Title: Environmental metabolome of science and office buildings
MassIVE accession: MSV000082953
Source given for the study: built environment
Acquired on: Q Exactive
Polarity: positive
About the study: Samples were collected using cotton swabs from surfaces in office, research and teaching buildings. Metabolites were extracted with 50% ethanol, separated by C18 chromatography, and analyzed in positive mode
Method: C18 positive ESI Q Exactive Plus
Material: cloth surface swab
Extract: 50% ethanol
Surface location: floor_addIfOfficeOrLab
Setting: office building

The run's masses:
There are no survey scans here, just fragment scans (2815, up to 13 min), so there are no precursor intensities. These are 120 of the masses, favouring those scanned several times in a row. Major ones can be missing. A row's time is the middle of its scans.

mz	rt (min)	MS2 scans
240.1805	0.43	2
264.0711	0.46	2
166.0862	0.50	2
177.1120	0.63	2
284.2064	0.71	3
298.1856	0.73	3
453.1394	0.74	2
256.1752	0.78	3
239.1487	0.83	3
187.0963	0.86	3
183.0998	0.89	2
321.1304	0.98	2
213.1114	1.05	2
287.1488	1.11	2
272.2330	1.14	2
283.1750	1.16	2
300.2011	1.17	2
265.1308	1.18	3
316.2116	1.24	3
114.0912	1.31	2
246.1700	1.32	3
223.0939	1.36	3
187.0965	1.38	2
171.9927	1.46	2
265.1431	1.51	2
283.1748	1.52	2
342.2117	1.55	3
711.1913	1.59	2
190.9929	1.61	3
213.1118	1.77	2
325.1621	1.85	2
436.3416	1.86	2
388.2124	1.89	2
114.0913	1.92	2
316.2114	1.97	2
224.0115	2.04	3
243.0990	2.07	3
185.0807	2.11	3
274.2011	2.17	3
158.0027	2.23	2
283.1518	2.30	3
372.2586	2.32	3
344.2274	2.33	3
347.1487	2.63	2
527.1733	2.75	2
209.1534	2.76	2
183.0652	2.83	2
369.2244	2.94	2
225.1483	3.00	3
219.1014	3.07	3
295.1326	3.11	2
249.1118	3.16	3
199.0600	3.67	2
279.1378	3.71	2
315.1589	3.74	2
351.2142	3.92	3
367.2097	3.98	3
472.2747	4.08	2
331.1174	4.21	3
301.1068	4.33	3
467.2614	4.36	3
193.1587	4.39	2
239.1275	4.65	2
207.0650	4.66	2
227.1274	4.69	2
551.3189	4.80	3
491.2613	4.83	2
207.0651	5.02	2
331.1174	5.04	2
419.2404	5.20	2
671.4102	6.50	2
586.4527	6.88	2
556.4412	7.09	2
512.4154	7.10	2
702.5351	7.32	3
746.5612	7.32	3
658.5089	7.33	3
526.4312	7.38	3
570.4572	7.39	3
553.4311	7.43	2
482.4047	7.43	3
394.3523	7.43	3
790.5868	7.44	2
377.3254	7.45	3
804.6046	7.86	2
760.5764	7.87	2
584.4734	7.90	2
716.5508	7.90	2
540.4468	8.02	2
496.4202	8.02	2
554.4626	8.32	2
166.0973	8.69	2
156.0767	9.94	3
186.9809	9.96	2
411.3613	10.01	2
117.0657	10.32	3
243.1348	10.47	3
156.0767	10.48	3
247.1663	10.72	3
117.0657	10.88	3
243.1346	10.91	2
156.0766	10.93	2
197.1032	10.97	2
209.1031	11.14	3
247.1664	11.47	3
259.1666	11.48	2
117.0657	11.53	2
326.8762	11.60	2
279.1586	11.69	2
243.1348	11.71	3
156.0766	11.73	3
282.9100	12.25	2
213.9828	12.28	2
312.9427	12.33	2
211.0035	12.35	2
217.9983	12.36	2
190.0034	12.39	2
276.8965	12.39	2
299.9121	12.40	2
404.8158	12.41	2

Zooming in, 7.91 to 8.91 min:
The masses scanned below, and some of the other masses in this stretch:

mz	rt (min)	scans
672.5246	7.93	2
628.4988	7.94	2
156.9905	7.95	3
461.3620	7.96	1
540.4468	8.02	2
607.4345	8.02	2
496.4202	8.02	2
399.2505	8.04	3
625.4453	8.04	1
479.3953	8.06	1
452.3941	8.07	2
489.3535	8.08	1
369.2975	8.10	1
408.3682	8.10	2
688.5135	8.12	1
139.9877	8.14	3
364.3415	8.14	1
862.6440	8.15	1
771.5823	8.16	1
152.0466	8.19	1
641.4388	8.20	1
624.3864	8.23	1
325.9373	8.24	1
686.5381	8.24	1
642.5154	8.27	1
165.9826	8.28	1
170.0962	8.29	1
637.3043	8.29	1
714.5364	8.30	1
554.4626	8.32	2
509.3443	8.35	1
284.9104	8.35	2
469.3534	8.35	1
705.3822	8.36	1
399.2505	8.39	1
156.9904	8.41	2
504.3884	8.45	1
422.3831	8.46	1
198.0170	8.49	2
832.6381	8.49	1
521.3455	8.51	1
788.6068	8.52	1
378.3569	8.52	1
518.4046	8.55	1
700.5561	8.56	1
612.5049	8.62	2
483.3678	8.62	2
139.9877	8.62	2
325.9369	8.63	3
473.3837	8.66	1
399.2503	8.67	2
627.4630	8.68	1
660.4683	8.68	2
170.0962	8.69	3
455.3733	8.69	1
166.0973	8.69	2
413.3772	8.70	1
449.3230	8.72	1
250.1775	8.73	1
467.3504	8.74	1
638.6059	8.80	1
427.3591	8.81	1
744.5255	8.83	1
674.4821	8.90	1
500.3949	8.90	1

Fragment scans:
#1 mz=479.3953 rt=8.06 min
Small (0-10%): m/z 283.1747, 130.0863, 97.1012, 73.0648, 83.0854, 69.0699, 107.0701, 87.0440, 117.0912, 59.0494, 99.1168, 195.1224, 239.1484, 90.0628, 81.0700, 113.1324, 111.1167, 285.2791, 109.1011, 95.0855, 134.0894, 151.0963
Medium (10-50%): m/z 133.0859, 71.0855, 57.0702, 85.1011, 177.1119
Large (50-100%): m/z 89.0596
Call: [M+H]+ of C26H54O7; a weak lead is 3,6,9,12,15,18-Hexaoxadotriacontan-1-ol, CCCCCCCCCCCCCCOCCOCCOCCOCCOCCOCCO or something close to it. (p = 0.66). Class: Organooxygen compounds.
Assigned peaks:
283.1747 C12H27O7+
97.1012 C7H13+
85.1011 C6H13+
83.0854 C6H11+
73.0648 C4H9O+
71.0855 C5H11+
57.0702 C4H9+

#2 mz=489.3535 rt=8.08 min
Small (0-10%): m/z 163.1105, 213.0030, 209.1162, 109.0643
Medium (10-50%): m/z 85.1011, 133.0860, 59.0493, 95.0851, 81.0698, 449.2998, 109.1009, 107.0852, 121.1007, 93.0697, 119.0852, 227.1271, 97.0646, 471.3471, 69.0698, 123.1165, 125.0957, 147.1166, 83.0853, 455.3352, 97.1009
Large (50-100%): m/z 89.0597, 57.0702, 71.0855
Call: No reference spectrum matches. Ranked ion formulas (unconfirmed): C25H49N2O7+ 0.48. Low-mass fragments fit 147.1166 C11H15+, 133.0860 C6H13O3+, 125.0957 C8H13O+, 123.1165 C9H15+, 121.1007 C9H13+, 119.0852 C9H11+, 109.1009 C8H13+, 109.0643 C7H9O+, 107.0852 C8H11+, 97.1009 C7H13+, 97.0646 C6H9O+, 95.0851 C7H11+, 93.0697 C7H9+, 89.0597 C4H9O2+, 85.1011 C6H13+, 83.0853 C6H11+, 81.0698 C6H9+, 71.0855 C5H11+, 69.0698 C5H9+, 59.0493 C3H7O+, 57.0702 C4H9+. Possible markers: 133.0860 (polyethylene glycol unit), 89.0597 (polyethylene glycol unit).

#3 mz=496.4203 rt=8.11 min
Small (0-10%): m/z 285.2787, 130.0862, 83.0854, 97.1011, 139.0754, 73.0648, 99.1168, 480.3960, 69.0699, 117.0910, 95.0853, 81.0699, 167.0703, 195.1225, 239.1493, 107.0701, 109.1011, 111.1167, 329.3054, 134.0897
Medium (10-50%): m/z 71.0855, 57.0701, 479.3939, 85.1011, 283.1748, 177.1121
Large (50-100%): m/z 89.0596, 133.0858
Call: Appears at about the same time as scan 1, and together they fit one molecule, C26H54O7, as [M+H]+ there and [M+NH4]+ here. [M+NH4]+ of C26H54O7; a weak lead is 3,6,9,12,15,18-Hexaoxadotriacontan-1-ol, CCCCCCCCCCCCCCOCCOCCOCCOCCOCCOCCO or something close to it. (p = 0.57). Class: Organooxygen compounds.
Assigned peaks:
479.3939 C26H55O7+
283.1748 C12H27O7+
139.0754 C8H11O2+
97.1011 C7H13+
85.1011 C6H13+
83.0854 C6H11+
73.0648 C4H9O+
71.0855 C5H11+
57.0701 C4H9+

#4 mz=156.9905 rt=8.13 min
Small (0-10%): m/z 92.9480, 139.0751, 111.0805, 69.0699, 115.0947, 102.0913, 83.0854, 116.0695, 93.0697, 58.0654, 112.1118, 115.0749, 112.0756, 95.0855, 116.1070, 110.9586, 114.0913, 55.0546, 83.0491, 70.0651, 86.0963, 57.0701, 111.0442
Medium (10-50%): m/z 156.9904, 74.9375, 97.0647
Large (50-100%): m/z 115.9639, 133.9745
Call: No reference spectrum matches. No formula scored well.

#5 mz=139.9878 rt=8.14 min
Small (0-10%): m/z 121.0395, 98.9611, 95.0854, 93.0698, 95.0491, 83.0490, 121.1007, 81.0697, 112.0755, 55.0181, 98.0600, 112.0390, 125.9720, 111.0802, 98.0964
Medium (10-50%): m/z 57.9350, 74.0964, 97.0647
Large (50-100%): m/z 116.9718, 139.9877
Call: Reads as inorganic or metal-containing ion. (p = 0.80)

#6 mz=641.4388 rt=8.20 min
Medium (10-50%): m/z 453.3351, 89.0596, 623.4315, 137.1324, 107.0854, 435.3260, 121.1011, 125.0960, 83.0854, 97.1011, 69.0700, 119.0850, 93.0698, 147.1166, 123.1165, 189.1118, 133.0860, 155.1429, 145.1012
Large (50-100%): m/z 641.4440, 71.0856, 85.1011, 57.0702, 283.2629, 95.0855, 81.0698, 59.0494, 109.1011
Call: Ion formula probably C39H61O7+. This scan alone may not settle the call. (p = 0.70).
Assigned peaks:
641.4440 precursor
623.4315 C39H59O6+
453.3351 C30H45O3+
435.3260 C30H43O2+
283.2629 C18H35O2+
189.1118 C9H17O4+
155.1429 C10H19O+
147.1166 C11H15+
145.1012 C11H13+
137.1324 C10H17+
125.0960 C8H13O+
123.1165 C9H15+
121.1011 C9H13+
119.0850 C9H11+
109.1011 C8H13+
107.0854 C8H11+
97.1011 C7H13+
95.0855 C7H11+
93.0698 C7H9+
85.1011 C6H13+
83.0854 C6H11+
81.0698 C6H9+
71.0856 C5H11+
69.0700 C5H9+
59.0494 C3H7O+
57.0702 C4H9+

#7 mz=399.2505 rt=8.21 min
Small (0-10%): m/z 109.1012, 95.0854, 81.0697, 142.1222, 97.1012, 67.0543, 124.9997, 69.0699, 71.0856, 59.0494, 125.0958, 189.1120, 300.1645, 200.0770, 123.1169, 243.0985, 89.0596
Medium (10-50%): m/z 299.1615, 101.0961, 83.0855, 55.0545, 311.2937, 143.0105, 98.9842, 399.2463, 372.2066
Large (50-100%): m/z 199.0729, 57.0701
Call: [M+H]+ of C18H39O7P, probably Tri(butoxyethyl)phosphate, CCCCOCCOP(=O)(OCCOCCCC)OCCOCCCC. (p = 0.78). Class: Organic phosphoric acids and derivatives.
Assigned peaks:
399.2463 precursor
299.1615 C12H28O6P+
199.0729 C6H16O5P+
189.1120 C9H17O4+
143.0105 C2H8O5P+
125.0958 C8H13O+
124.9997 C2H6O4P+
109.1012 C8H13+
101.0961 C6H13O+
98.9842 H4O4P+
97.1012 C7H13+
95.0854 C7H11+
83.0855 C6H11+
81.0697 C6H9+
71.0856 C5H11+
69.0699 C5H9+
67.0543 C5H7+
59.0494 C3H7O+
57.0701 C4H9+
55.0545 C4H7+
Ranked candidates for C18H39O7P [M+H]+:
78% Tri(butoxyethyl)phosphate, CCCCOCCOP(=O)(OCCOCCCC)OCCOCCCC
22% something else

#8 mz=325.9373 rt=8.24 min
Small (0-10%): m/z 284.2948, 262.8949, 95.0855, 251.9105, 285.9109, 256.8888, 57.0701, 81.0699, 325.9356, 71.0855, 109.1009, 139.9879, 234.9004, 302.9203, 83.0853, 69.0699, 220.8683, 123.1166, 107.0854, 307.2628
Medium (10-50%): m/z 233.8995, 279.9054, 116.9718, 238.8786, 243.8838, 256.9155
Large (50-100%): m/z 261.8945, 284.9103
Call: Reads as inorganic or metal-containing ion. (p = 0.80)

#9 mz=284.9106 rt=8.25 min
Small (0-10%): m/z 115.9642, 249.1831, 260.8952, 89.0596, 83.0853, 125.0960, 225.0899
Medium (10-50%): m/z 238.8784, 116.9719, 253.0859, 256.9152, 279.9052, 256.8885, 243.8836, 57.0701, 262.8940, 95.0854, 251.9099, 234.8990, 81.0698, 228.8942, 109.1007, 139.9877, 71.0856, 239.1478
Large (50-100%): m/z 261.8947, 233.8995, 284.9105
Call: Reads as inorganic or metal-containing ion. (p = 0.80)

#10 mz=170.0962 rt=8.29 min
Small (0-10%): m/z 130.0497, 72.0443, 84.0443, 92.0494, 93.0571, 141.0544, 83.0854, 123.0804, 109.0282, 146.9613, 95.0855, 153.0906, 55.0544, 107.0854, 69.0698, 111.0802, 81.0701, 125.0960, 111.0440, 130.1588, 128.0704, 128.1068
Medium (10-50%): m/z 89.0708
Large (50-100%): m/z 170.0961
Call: The ion is C12H12N+. Possibly formed in the source.

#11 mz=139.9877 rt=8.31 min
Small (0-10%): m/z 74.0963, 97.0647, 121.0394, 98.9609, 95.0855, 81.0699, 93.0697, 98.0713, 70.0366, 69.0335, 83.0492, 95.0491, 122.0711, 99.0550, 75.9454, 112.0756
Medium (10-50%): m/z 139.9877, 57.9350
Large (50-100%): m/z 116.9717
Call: Reads as inorganic or metal-containing ion. This scan alone may not settle the call. (p = 0.78)

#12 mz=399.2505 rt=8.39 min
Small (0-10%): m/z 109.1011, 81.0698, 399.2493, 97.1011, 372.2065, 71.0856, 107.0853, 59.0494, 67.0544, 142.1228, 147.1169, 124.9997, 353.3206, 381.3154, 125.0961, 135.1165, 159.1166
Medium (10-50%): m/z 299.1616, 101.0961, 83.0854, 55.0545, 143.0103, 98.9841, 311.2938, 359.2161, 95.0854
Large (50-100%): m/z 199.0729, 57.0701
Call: [M+H]+ of C18H39O7P, probably Tri(butoxyethyl)phosphate, CCCCOCCOP(=O)(OCCOCCCC)OCCOCCCC. (p = 0.77). Class: Organic phosphoric acids and derivatives.
Assigned peaks:
399.2493 precursor
299.1616 C12H28O6P+
199.0729 C6H16O5P+
159.1166 C12H15+
147.1169 C11H15+
143.0103 C2H8O5P+
135.1165 C10H15+
125.0961 C8H13O+
124.9997 C2H6O4P+
109.1011 C8H13+
107.0853 C8H11+
101.0961 C6H13O+
98.9841 H4O4P+
97.1011 C7H13+
95.0854 C7H11+
83.0854 C6H11+
81.0698 C6H9+
71.0856 C5H11+
67.0544 C5H7+
59.0494 C3H7O+
57.0701 C4H9+
55.0545 C4H7+
Ranked candidates for C18H39O7P [M+H]+:
77% Tri(butoxyethyl)phosphate, CCCCOCCOP(=O)(OCCOCCCC)OCCOCCCC
23% something else

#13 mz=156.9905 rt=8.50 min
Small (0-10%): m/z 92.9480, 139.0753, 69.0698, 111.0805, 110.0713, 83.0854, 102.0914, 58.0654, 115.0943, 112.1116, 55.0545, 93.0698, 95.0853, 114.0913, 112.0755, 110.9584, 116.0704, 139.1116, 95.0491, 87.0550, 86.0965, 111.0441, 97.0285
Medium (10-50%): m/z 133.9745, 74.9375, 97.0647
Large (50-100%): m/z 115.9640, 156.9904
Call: Reads as inorganic or metal-containing ion. This scan alone may not settle the call. (p = 0.78)

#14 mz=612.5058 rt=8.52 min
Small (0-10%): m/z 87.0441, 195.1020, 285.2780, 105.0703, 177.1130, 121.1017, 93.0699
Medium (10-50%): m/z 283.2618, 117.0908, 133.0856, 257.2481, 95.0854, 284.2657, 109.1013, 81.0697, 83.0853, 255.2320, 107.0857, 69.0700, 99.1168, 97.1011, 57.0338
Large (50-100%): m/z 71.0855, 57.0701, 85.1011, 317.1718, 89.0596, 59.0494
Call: [M+NH4]+ of C32H66O9; a weak lead is CCCCCCCCCCCCOCC(C)OCC(C)OCC(C)OCC(C)OCCOCCOCCOCCO or something close to it. (p = 0.54). Class: Organooxygen compounds.
Assigned peaks:
285.2780 C18H37O2+
257.2481 C16H33O2+
255.2320 C16H31O2+
195.1020 C11H15O3+
121.1017 C9H13+
117.0908 C6H13O2+
109.1013 C8H13+
107.0857 C8H11+
105.0703 C8H9+
99.1168 C7H15+
97.1011 C7H13+
95.0854 C7H11+
93.0699 C7H9+
87.0441 C4H7O2+
85.1011 C6H13+
83.0853 C6H11+
81.0697 C6H9+
71.0855 C5H11+
69.0700 C5H9+
59.0494 C3H7O+
57.0701 C4H9+
57.0338 C3H5O+

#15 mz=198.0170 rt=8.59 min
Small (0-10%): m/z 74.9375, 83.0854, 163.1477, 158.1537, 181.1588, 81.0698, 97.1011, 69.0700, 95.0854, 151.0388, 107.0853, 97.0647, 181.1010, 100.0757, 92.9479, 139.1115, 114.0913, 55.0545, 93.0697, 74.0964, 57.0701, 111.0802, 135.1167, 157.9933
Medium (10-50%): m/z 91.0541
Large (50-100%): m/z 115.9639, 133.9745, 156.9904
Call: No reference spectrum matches. No formula scored well.

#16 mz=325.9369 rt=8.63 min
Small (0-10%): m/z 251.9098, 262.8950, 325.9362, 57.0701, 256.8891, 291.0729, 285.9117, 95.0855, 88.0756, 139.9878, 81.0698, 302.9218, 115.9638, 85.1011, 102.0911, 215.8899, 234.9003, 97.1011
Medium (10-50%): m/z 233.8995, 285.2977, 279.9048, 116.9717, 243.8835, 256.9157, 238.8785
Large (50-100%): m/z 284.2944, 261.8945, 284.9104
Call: Reads as inorganic or metal-containing ion. (p = 0.80)

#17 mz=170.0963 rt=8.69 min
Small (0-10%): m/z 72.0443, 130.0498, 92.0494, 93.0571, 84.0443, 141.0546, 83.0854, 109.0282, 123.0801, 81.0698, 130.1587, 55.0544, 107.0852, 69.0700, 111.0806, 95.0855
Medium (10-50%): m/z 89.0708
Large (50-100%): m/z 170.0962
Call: The ion is C12H12N+.

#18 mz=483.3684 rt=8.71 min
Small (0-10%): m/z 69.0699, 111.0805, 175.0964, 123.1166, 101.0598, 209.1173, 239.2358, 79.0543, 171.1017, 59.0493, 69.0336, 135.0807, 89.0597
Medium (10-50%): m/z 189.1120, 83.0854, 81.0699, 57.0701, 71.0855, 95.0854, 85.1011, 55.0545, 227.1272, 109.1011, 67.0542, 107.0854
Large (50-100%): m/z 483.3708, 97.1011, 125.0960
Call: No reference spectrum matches. Ranked ion formulas (unconfirmed): C28H51O6+ 0.76. Top candidate: [M+H]+ of C28H50O6. Under C28H51O6+: assigned product ions: 239.2358 C16H31O+, 227.1272 C12H19O4+, 209.1173 C12H17O3+, 189.1120 C9H17O4+, 175.0964 C8H15O4+, 171.1017 C9H15O3+, 135.0807 C9H11O+, 125.0960 C8H13O+, 123.1166 C9H15+, 111.0805 C7H11O+, 109.1011 C8H13+, 107.0854 C8H11+, 101.0598 C5H9O2+, 97.1011 C7H13+, 95.0854 C7H11+, 85.1011 C6H13+, 83.0854 C6H11+, 81.0699 C6H9+, 79.0543 C6H7+, 71.0855 C5H11+, 69.0699 C5H9+, 69.0336 C4H5O+, 67.0542 C5H7+, 59.0493 C3H7O+, 57.0701 C4H9+, 55.0545 C4H7+.

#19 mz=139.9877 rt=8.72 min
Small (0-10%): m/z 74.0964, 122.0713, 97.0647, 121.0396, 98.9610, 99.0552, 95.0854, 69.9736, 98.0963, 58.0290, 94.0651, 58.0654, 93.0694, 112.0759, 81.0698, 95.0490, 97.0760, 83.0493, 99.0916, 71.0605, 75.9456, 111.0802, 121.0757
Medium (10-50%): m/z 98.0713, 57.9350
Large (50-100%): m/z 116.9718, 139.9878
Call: Reads as inorganic or metal-containing ion. This scan alone may not settle the call. (p = 0.78)

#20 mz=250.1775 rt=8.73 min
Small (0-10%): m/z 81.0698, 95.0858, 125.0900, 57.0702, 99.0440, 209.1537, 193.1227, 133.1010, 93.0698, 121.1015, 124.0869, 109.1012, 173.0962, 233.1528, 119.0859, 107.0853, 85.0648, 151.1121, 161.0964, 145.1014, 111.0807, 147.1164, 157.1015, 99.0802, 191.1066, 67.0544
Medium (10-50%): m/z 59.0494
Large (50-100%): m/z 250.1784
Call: [M+Na]+ of C13H25NO2; a weak lead is 13-aminotridec-8-enoic acid, NCCCCC=CCCCCCCC(=O)O or something close to it. (p = 0.59). Class: Fatty Acyls. This ion alone may not settle the call.
Assigned peaks:
250.1784 precursor
209.1537 C13H21O2+
151.1121 C10H15O+
147.1164 C11H15+
145.1014 C11H13+
133.1010 C10H13+
121.1015 C9H13+
119.0859 C9H11+
111.0807 C7H11O+
109.1012 C8H13+
107.0853 C8H11+
99.0802 C6H11O+
99.0440 C5H7O2+
95.0858 C7H11+
93.0698 C7H9+
85.0648 C5H9O+
81.0698 C6H9+
67.0544 C5H7+
59.0494 C3H7O+
57.0702 C4H9+

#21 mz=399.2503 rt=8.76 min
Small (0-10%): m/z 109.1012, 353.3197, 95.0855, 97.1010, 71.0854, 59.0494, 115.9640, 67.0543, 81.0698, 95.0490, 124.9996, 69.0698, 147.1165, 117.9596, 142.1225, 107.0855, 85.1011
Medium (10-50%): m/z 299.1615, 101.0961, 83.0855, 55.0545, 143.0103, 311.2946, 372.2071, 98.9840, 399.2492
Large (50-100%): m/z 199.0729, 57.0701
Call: [M+H]+ of C18H39O7P, probably Tri(butoxyethyl)phosphate, CCCCOCCOP(=O)(OCCOCCCC)OCCOCCCC. (p = 0.77). Class: Organic phosphoric acids and derivatives.
Assigned peaks:
399.2492 precursor
299.1615 C12H28O6P+
199.0729 C6H16O5P+
147.1165 C11H15+
143.0103 C2H8O5P+
124.9996 C2H6O4P+
109.1012 C8H13+
101.0961 C6H13O+
98.9840 H4O4P+
97.1010 C7H13+
95.0855 C7H11+
95.0490 C6H7O+
83.0855 C6H11+
81.0698 C6H9+
71.0854 C5H11+
69.0698 C5H9+
67.0543 C5H7+
59.0494 C3H7O+
57.0701 C4H9+
55.0545 C4H7+
Ranked candidates for C18H39O7P [M+H]+:
77% Tri(butoxyethyl)phosphate, CCCCOCCOP(=O)(OCCOCCCC)OCCOCCCC
23% something else

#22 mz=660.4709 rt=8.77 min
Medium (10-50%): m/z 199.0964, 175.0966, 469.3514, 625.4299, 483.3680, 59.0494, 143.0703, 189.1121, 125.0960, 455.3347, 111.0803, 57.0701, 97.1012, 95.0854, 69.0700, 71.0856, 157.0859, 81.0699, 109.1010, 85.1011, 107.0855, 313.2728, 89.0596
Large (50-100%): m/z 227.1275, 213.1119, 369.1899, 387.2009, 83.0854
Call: Ion formula probably C35H66NO10+.
Assigned peaks:
625.4299 C35H61O9+
483.3680 C28H51O6+
469.3514 C27H49O6+
455.3347 C26H47O6+
387.2009 C19H31O8+
313.2728 C19H37O3+
227.1275 C12H19O4+
213.1119 C11H17O4+
199.0964 C10H15O4+
189.1121 C9H17O4+
175.0966 C8H15O4+
157.0859 C8H13O3+
143.0703 C7H11O3+
125.0960 C8H13O+
111.0803 C7H11O+
109.1010 C8H13+
107.0855 C8H11+
97.1012 C7H13+
95.0854 C7H11+
85.1011 C6H13+
83.0854 C6H11+
81.0699 C6H9+
71.0856 C5H11+
69.0700 C5H9+
59.0494 C3H7O+
57.0701 C4H9+

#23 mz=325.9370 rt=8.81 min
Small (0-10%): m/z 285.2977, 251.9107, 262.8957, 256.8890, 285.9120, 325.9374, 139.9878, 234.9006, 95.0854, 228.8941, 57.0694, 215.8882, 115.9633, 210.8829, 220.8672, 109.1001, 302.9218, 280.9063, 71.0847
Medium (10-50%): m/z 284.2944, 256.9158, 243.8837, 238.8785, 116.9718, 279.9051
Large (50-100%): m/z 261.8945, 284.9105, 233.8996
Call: Reads as inorganic or metal-containing ion. (p = 0.80)

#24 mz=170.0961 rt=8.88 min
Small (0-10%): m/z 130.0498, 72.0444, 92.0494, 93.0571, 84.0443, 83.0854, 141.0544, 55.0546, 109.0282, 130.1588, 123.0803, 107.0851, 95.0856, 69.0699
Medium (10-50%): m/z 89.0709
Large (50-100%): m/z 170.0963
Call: The ion is C12H12N+.

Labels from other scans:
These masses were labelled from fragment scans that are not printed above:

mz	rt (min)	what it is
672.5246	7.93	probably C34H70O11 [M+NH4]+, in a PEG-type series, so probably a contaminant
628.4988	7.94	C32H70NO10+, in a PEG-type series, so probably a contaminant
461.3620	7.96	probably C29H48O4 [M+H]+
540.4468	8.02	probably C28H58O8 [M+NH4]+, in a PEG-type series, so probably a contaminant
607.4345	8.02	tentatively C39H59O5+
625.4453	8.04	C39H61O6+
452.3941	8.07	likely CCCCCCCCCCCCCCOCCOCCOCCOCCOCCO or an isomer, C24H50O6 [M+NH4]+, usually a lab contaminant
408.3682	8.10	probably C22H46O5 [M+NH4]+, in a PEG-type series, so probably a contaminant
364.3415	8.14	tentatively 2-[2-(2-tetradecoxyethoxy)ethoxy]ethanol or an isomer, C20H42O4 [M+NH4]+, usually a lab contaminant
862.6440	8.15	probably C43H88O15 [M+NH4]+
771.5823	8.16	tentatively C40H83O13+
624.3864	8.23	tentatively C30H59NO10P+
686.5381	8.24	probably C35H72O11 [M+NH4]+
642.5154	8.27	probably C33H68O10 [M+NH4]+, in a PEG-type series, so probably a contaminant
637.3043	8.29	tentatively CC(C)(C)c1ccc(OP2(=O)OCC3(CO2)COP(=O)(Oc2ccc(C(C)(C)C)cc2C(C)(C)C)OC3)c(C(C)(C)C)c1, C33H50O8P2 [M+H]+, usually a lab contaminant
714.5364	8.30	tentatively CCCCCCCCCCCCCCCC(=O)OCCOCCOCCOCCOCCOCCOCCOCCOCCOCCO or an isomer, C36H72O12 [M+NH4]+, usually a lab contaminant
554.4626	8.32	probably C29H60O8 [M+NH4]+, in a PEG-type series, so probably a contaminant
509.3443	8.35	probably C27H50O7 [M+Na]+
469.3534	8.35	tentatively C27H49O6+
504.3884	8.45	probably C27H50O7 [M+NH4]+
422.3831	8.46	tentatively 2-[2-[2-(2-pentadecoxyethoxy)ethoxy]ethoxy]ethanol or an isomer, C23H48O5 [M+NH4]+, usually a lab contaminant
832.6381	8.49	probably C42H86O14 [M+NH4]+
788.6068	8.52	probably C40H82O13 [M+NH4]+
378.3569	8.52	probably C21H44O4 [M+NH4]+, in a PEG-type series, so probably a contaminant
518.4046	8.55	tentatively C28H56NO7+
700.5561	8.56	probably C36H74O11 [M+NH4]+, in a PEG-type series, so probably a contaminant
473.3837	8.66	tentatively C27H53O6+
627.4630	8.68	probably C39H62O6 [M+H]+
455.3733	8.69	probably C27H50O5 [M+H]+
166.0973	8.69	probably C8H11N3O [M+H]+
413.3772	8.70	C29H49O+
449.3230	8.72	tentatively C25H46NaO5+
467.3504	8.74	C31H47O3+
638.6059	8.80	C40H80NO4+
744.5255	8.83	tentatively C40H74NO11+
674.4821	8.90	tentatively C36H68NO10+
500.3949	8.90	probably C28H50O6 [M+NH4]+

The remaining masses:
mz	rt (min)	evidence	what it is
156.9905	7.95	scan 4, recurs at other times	unknown (perhaps background, or a peak's tail)
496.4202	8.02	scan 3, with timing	probably [M+NH4]+ of the molecule that gives 479.3953 (tentatively 3,6,9,12,15,18-Hexaoxadotriacontan-1-ol or an isomer), usually a lab contaminant
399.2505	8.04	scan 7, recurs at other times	likely Tri(butoxyethyl)phosphate, C18H39O7P [M+H]+, usually a lab contaminant (perhaps background, or a peak's tail)
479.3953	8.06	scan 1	tentatively 3,6,9,12,15,18-Hexaoxadotriacontan-1-ol or an isomer, C26H54O7 [M+H]+, usually a lab contaminant
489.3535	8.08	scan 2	unknown
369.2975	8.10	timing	probably [M+Na]+ of the molecule that gives 364.3415 (tentatively 2-[2-(2-tetradecoxyethoxy)ethoxy]ethanol or an isomer), usually a lab contaminant
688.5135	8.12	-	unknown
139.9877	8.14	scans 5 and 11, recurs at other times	probably an inorganic or metal-containing ion (perhaps background, or a peak's tail)
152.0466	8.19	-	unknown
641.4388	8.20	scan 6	tentatively C39H61O7+
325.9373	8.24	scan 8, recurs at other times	probably an inorganic or metal-containing ion (perhaps background, or a peak's tail)
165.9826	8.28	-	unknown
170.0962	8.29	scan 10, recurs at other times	probably C12H12N+ (perhaps background, or a peak's tail)
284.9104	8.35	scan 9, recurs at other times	probably an inorganic or metal-containing ion (perhaps background, or a peak's tail)
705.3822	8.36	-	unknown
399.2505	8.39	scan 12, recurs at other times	likely Tri(butoxyethyl)phosphate, C18H39O7P [M+H]+, usually a lab contaminant (perhaps background, or a peak's tail)
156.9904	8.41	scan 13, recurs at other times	probably an inorganic or metal-containing ion (perhaps background, or a peak's tail)
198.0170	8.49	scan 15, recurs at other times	unknown (perhaps background, or a peak's tail)
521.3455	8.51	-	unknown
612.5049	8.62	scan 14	tentatively CCCCCCCCCCCCOCC(C)OCC(C)OCC(C)OCC(C)OCCOCCOCCOCCO or an isomer, C32H66O9 [M+NH4]+, usually a lab contaminant
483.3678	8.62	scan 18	unknown
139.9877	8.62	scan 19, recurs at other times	probably an inorganic or metal-containing ion (perhaps background, or a peak's tail)
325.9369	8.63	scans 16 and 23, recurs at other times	probably an inorganic or metal-containing ion (perhaps background, or a peak's tail)
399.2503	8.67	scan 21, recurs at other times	likely Tri(butoxyethyl)phosphate, C18H39O7P [M+H]+, usually a lab contaminant (perhaps background, or a peak's tail)
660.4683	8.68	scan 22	tentatively C35H66NO10+
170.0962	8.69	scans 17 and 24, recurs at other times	probably C12H12N+ (perhaps background, or a peak's tail)
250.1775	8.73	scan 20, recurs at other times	tentatively 13-aminotridec-8-enoic acid or an isomer, C13H25NO2 [M+Na]+ (perhaps background, or a peak's tail)
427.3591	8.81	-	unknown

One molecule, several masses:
- At 8.06 min, 2 masses probably come from one molecule, tentatively 3,6,9,12,15,18-Hexaoxadotriacontan-1-ol or an isomer (C26H54O7), usually a lab contaminant: 479.3953 [M+H]+ and 496.4202 [M+NH4]+.
- At 8.14 min, 2 masses probably come from one molecule, tentatively 2-[2-(2-tetradecoxyethoxy)ethoxy]ethanol or an isomer (C20H42O4), usually a lab contaminant: 364.3415 [M+NH4]+ and 369.2975 [M+Na]+.